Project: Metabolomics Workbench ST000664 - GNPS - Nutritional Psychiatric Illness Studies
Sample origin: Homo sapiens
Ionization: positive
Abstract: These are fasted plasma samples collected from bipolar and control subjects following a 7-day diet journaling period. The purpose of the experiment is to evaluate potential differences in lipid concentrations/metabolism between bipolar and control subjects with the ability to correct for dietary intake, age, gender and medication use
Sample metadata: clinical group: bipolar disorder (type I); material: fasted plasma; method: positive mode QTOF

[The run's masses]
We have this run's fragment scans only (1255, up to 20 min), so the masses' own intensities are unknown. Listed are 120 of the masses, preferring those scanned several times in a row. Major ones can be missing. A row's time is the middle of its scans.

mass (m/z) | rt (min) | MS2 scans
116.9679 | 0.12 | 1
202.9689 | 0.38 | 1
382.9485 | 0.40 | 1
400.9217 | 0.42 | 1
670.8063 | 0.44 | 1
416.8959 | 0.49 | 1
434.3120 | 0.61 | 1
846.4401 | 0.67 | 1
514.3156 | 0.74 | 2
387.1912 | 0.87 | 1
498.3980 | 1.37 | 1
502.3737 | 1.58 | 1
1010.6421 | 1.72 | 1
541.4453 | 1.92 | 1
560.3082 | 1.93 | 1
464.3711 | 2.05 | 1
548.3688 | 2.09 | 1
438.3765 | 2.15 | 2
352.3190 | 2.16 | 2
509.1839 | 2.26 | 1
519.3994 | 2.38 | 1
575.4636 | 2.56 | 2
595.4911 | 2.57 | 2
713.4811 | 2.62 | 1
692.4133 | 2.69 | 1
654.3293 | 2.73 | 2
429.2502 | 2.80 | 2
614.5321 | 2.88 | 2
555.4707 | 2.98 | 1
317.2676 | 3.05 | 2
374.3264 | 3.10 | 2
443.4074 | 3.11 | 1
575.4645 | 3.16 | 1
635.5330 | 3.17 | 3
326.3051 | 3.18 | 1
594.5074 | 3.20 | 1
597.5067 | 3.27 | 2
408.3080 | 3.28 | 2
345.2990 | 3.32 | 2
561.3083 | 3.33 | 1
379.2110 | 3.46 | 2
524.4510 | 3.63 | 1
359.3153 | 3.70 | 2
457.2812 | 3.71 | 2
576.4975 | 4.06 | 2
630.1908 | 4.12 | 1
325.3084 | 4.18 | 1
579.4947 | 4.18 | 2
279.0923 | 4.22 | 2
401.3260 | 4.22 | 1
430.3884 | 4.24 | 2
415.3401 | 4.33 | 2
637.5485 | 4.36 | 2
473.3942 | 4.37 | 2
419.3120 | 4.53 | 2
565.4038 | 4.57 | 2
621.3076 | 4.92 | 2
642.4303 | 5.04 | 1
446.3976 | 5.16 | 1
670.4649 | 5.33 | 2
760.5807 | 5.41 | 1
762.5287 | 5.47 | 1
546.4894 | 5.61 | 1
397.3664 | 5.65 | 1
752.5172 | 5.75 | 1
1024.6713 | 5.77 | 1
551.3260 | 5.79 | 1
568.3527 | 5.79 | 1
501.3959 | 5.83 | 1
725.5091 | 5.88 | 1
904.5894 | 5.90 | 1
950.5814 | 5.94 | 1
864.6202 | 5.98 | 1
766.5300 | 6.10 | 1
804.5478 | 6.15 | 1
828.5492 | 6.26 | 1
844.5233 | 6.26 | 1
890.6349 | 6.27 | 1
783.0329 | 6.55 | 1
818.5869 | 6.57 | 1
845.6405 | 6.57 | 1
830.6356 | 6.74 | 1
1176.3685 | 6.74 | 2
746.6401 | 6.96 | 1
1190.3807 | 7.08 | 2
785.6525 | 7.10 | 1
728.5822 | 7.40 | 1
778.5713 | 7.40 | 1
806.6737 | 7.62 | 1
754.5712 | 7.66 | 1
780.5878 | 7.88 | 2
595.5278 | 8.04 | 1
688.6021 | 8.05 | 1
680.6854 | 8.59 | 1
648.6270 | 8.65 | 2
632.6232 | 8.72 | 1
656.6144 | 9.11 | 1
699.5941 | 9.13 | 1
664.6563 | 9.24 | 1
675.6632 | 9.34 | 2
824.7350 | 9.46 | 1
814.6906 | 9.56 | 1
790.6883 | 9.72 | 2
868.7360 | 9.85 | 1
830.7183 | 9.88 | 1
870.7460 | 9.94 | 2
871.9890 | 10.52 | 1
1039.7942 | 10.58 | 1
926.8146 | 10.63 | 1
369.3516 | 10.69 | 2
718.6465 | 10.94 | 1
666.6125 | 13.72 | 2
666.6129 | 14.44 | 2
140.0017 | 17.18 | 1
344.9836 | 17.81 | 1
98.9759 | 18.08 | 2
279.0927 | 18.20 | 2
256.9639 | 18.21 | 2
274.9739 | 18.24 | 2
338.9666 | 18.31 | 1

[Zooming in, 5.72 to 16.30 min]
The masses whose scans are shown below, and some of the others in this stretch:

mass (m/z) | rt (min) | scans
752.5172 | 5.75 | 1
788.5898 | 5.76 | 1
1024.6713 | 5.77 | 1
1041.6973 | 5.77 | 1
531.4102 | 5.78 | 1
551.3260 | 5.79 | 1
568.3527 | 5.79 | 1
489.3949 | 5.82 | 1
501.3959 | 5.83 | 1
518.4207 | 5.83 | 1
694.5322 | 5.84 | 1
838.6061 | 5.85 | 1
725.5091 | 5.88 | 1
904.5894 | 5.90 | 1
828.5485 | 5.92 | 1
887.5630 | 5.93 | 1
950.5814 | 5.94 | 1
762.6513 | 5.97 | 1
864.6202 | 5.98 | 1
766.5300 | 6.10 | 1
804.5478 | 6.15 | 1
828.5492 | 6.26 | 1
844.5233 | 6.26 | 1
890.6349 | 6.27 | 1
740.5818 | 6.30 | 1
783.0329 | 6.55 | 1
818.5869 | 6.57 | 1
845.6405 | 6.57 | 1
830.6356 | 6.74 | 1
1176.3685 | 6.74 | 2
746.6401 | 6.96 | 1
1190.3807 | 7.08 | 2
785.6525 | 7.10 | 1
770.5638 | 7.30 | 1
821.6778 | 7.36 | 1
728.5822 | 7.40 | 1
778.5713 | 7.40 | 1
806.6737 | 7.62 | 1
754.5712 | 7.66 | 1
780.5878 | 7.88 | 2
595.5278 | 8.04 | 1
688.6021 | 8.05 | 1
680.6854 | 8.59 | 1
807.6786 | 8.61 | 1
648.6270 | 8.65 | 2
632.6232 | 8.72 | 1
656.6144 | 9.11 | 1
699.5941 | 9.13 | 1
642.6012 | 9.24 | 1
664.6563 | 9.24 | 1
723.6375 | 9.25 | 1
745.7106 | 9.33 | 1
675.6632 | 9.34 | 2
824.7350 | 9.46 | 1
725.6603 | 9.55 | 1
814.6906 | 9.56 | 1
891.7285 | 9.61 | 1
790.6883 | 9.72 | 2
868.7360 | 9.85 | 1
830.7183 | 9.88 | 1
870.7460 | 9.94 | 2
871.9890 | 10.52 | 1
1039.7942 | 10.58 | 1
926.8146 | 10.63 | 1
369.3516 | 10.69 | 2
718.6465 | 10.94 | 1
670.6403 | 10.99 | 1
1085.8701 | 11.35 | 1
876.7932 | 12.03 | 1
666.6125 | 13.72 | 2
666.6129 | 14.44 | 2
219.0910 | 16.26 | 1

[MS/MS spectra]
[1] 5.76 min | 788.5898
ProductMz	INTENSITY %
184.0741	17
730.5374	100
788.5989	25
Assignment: Best ion formula, uncertain: C42H83N3O8P+. Confidence 0.58.
Ranked candidates for C42H82N3O8P [M+H]+:
  CCCCCCCCCCCCCCCC(=O)OCC(COP(=O)([O-])OCC[N+](C)(C)C)OC(=O)CCCCCCCCCCCCC1(CCCC)N=N1 (0.14)
  CCCCCCCCCCCCCCCCCC(=O)OCC(COP(=O)([O-])OCC[N+](C)(C)C)OC(=O)CCCCCCCCCCC1(CCCC)N=N1 (0.05)
  CCCCCCCCCCCCCCCCCC(=O)OCC(COP(=O)([O-])OCC[N+](C)(C)C)OC(=O)CCCCC1(CCCCCCCCCC)N=N1 (0.03)
  not listed (0.78)
Assigned peaks:
  184.0741 = C5H15NO4P+
  730.5374 = C40H77NO8P+ (loss of C2H6N2)
  788.5989 = precursor

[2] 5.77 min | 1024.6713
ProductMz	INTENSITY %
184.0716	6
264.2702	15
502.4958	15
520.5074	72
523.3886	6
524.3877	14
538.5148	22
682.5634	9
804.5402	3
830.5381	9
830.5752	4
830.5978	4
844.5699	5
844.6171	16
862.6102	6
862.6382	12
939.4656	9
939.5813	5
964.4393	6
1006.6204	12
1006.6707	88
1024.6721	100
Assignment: Neutral losses: H2O to 1006.6707, C6H12O6 to 844.6171. No formula scored well. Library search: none.

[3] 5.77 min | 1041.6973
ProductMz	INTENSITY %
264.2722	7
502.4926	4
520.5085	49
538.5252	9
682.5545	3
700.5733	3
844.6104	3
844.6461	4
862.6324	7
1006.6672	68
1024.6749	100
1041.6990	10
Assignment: C52H101N2O18+; most likely C52H97NO18 as [M+NH4]+. No structure assigned. Confidence 0.98. Likely class: Sphingolipids.
Assigned peaks:
  862.6324 = C46H88NO13+
  1006.6672 = C52H96NO17+ (loss of H2O + NH3)
  1024.6749 = C52H98NO18+ (loss of NH3)
  1041.6990 = precursor

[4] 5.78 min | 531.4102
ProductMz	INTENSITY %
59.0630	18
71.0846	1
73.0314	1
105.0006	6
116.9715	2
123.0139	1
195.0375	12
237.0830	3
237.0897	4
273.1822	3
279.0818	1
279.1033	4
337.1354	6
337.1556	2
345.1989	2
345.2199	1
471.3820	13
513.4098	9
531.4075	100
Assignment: Best ion formula, uncertain: C30H59O5S+. A better scan would help confirm this.

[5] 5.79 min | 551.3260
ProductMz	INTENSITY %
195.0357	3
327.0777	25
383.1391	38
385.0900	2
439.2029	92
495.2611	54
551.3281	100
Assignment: Tentatively bis(2,4-ditert-butylphenyl) phenyl phosphate, CC(C)(C)c1ccc(OP(=O)(Oc2ccccc2)Oc2ccc(C(C)(C)C)cc2C(C)(C)C)c(C(C)(C)C)c1 (C34H47O4P, [M+H]+). Confidence 0.55. Likely class: Organic phosphoric acids and derivatives.
Ranked candidates for C34H47O4P [M+H]+:
  bis(2,4-ditert-butylphenyl) phenyl phosphate, CC(C)(C)c1ccc(OP(=O)(Oc2ccccc2)Oc2ccc(C(C)(C)C)cc2C(C)(C)C)c(C(C)(C)C)c1 (0.55)
  not listed (0.45)
Assigned peaks:
  327.0777 = C18H16O4P+
  439.2029 = C26H32O4P+
  551.3281 = precursor

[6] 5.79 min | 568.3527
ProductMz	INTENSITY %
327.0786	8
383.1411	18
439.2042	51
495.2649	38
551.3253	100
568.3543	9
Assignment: Elutes with scan 5, and together they fit one molecule, C34H47O4P, as [M+H]+ there and [M+NH4]+ here. So this ion is probably C34H51NO4P+.
Ranked candidates for C34H47O4P [M+NH4]+:
  bis(2,4-ditert-butylphenyl) phenyl phosphate, CC(C)(C)c1ccc(OP(=O)(Oc2ccccc2)Oc2ccc(C(C)(C)C)cc2C(C)(C)C)c(C(C)(C)C)c1 (0.22)
  CC(C)(C)c1ccc(OP(=O)(Oc2ccc(C(C)(C)C)cc2)Oc2ccc(C(C)(C)C)cc2C(C)(C)C)cc1 (in silico) (0.12)
  not listed (0.66)
Assigned peaks:
  327.0786 = C18H16O4P+
  383.1411 = C22H24O4P+
  439.2042 = C26H32O4P+
  495.2649 = C30H40O4P+ (loss of C4H11N)
  568.3543 = precursor

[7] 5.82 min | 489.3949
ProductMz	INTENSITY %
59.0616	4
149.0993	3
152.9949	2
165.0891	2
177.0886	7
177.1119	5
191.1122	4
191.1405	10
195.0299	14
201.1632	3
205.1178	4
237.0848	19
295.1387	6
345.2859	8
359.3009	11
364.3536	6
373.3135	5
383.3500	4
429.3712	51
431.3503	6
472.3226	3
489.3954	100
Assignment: Best ion formula, uncertain: C31H53O4+. A better scan would help confirm this.

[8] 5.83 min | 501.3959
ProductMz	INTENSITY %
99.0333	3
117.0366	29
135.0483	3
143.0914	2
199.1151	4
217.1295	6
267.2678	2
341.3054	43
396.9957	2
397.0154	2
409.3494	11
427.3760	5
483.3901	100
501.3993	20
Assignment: Neutral losses: H2O to 483.3901. Formula candidates: C29H57O4S+, score 0.44. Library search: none.

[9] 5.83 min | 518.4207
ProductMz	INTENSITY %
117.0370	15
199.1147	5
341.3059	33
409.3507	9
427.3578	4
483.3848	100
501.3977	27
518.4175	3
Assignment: Neutral losses: NH3 to 501.3977, H2O + NH3 to 483.3848. Formula candidates: C32H56NO4+, score 0.80. Top candidate: [M+NH4]+ of C32H52O4. Assuming C32H56NO4+: assigned ions: 501.3977 C32H53O4+, 483.3848 C32H51O3+, 427.3578 C29H47O2+, 341.3059 C21H41O3+. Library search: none.

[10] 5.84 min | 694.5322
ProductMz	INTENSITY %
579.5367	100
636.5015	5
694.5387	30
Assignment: Best ion formula, uncertain: C37H77NO8P+. A better scan would help confirm this.

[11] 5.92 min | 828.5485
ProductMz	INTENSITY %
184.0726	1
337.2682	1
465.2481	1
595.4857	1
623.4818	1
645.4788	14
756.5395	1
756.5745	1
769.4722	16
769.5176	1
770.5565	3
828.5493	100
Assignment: Composition C46H80NNaO8P+; not identified further.

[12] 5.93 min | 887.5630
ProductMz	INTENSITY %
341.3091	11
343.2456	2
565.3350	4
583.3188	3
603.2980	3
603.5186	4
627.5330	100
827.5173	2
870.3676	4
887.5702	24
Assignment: A weak lead: PI 38:4, C47H83O13P, [M+H]+. Confidence 0.63.
Assigned peaks:
  627.5330 = C41H71O4+
  887.5702 = precursor

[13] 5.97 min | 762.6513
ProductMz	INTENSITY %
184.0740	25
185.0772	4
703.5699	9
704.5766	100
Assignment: Best ion formula, uncertain: C43H90N2O6P+. The selected precursor is its M+1 isotope peak.

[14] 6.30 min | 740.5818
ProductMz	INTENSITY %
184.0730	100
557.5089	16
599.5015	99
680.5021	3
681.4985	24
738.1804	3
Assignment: Formula candidates: C46H78NO6+, score 0.21. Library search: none.

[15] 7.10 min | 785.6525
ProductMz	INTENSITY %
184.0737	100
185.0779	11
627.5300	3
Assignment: C45H90N2O6P+; most likely C45H89N2O6P as [M+H]+. No structure assigned. Confidence 0.90. Likely class: Sphingolipids.
Assigned peaks:
  184.0737 = C5H15NO4P+

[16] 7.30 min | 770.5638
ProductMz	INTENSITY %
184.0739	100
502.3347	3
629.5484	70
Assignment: Best ion formula, uncertain: C43H81NO8P+. Confidence 0.82. Likely class: Glycerophospholipids.
Assigned peaks:
  184.0739 = C5H15NO4P+
  629.5484 = C41H73O4+

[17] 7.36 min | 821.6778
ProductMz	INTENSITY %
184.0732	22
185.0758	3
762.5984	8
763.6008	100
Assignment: Best ion formula, uncertain: C45H94N2O8P+. Confidence 0.59.
Assigned peaks:
  184.0732 = C5H15NO4P+
  762.5984 = C42H85NO8P+ (loss of C3H9N)
  763.6008 = C41H84N2O8P+ (loss of C4H10)

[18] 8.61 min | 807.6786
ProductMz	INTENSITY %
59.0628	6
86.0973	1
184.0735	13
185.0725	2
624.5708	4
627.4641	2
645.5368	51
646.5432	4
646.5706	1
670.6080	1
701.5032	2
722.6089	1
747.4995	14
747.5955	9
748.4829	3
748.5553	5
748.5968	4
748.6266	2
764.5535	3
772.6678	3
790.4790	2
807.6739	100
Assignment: Best ion formula, uncertain: C48H91N2O7+. Another ion of the same compound would help confirm this. Confidence 0.54.
Assigned peaks:
  645.5368 = C40H71NO5+•
  646.5432 = C40H72NO5+

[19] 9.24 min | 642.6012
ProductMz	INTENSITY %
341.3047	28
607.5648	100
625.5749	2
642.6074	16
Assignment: Best ion formula, uncertain: C39H80NO5+.
Assigned peaks:
  341.3047 = C21H41O3+
  607.5648 = C39H75O4+ (loss of H2O + NH3)
  642.6074 = precursor

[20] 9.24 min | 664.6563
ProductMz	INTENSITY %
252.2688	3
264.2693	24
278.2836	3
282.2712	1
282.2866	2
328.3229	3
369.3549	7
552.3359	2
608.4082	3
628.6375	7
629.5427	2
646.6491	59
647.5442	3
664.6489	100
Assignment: Neutral losses: H2O to 646.6491, 2 H2O to 628.6375. Formula candidates: C43H86NO3+, score 0.95. Top candidate: [M+H]+ of C43H85NO3. Assuming C43H86NO3+: fragments: 646.6491 C43H84NO2+, 628.6375 C43H82NO+, 328.3229 C20H42NO2+, 278.2836 C19H36N+, 264.2693 C18H34N+, 252.2688 C17H34N+. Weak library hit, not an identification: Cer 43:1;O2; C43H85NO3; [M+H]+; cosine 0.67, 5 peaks.

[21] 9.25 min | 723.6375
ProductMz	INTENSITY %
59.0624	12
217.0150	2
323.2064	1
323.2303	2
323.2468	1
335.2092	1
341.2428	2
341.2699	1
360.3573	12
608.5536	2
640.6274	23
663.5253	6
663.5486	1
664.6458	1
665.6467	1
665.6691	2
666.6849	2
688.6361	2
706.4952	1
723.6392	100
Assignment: Best ion formula, uncertain: C47H83N2O3+. Another ion of the same compound would help confirm this.

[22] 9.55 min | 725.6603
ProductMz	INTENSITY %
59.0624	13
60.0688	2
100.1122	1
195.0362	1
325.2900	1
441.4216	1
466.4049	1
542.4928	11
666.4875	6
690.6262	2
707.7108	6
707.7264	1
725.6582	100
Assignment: Neutral losses: H2O + NH3 to 690.6262. Low-mass fragments fit 100.1122 C6H14N+. No formula scored well. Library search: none.

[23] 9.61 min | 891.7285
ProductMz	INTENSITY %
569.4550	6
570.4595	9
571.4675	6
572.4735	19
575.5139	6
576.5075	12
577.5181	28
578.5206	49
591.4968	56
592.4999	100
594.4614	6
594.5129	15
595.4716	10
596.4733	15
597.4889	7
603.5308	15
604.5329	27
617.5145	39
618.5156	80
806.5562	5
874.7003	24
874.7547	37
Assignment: Composition C57H96NO6+; not identified further. The selected precursor is its M+1 isotope peak.

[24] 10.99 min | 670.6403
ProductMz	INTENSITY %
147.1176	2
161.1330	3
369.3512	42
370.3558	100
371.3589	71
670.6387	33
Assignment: Best ion formula, uncertain: C45H82NO2+. The selected precursor is its M+2 isotope peak.

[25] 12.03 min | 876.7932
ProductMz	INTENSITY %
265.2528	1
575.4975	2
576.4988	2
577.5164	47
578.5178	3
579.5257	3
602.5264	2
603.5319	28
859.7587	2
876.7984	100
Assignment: Best ion formula, uncertain: C55H106NO6+. A better scan would help confirm this.

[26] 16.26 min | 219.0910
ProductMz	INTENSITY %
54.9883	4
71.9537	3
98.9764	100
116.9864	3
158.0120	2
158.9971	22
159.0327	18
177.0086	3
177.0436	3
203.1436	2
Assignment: Reads as metal adduct ion. Confidence 0.71.

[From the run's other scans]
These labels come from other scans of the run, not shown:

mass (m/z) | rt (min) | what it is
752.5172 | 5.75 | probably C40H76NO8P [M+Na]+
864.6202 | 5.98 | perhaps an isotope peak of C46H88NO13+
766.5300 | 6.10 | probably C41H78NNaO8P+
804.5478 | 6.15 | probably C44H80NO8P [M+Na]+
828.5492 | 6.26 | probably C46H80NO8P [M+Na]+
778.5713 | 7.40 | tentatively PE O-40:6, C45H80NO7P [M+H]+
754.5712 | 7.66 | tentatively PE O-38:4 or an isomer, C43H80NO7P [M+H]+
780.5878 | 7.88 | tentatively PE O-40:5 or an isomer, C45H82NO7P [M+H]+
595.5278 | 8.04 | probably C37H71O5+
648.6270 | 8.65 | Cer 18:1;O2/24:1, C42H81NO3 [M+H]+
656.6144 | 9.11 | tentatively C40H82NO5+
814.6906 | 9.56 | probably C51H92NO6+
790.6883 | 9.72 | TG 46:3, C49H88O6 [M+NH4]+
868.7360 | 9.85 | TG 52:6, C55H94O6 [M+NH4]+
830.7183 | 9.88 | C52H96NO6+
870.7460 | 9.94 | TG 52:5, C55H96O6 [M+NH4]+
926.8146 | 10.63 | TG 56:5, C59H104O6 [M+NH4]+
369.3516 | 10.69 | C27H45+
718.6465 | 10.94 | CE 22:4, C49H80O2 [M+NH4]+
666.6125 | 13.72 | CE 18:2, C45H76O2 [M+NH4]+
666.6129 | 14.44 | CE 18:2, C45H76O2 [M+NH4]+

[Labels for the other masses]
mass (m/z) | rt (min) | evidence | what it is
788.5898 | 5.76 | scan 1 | tentatively C42H83N3O8P+
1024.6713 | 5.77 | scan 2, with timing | probably [M+H]+ of the molecule that gives 1041.6973 (C52H97NO18)
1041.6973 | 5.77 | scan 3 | probably C52H97NO18 [M+NH4]+
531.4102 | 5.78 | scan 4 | tentatively C30H59O5S+
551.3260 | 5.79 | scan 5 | tentatively bis(2,4-ditert-butylphenyl) phenyl phosphate, C34H47O4P [M+H]+, usually a lab contaminant
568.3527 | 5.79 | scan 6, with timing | probably [M+NH4]+ of the molecule that gives 551.3260 (tentatively bis(2,4-ditert-butylphenyl) phenyl phosphate), usually a lab contaminant
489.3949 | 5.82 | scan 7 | tentatively C31H53O4+
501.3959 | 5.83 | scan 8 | unassigned
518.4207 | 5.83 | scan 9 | unassigned
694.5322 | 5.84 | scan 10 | tentatively C37H77NO8P+
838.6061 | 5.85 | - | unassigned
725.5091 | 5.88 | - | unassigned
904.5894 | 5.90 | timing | probably [M+NH4]+ of the molecule that gives 887.5630 (tentatively PI 38:4)
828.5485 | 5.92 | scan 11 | probably C46H80NNaO8P+
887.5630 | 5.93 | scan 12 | tentatively PI 38:4, C47H83O13P [M+H]+
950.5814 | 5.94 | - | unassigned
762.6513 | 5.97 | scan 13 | perhaps an isotope peak of C43H90N2O6P+
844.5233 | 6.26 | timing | probably [M+K]+ of the molecule that gives 828.5492 (C46H80NO8P)
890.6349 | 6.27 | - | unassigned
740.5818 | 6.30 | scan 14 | unassigned
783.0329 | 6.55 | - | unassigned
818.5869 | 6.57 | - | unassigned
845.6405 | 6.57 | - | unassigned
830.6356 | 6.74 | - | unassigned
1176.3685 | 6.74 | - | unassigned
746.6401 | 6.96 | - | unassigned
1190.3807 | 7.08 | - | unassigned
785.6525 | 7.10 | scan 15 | probably C45H89N2O6P [M+H]+
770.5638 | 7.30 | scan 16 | tentatively C43H81NO8P+
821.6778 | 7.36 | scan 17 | tentatively C45H94N2O8P+
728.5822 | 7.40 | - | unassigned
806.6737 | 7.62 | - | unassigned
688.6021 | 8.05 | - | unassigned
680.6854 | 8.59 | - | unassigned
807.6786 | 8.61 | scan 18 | tentatively C48H91N2O7+
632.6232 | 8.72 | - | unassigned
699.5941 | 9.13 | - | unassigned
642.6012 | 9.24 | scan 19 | tentatively C39H80NO5+
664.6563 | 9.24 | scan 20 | unassigned
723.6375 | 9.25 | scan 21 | tentatively C47H83N2O3+
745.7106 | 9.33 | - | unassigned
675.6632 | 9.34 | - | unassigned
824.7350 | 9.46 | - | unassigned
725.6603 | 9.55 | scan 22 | unassigned
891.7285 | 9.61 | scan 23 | perhaps an isotope peak of C57H96NO6+
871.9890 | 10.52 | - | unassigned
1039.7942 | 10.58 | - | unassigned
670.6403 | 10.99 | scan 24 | perhaps an isotope peak of C45H82NO2+
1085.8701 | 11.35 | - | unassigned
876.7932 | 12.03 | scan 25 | tentatively C55H106NO6+
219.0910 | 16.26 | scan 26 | probably a metal adduct ion

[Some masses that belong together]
- At 5.77 min, 2 masses probably come from one molecule, C52H97NO18: 1041.6973 [M+NH4]+ and 1024.6713 [M+H]+.
- At 5.79 min, 2 masses probably come from one molecule, tentatively bis(2,4-ditert-butylphenyl) phenyl phosphate (C34H47O4P), usually a lab contaminant: 551.3260 [M+H]+ and 568.3527 [M+NH4]+.
- At 5.93 min, 2 masses probably come from one molecule, tentatively PI 38:4 (C47H83O13P): 887.5630 [M+H]+ and 904.5894 [M+NH4]+.
- At 6.26 min, 2 masses probably come from one molecule, C46H80NO8P: 828.5492 [M+Na]+ and 844.5233 [M+K]+.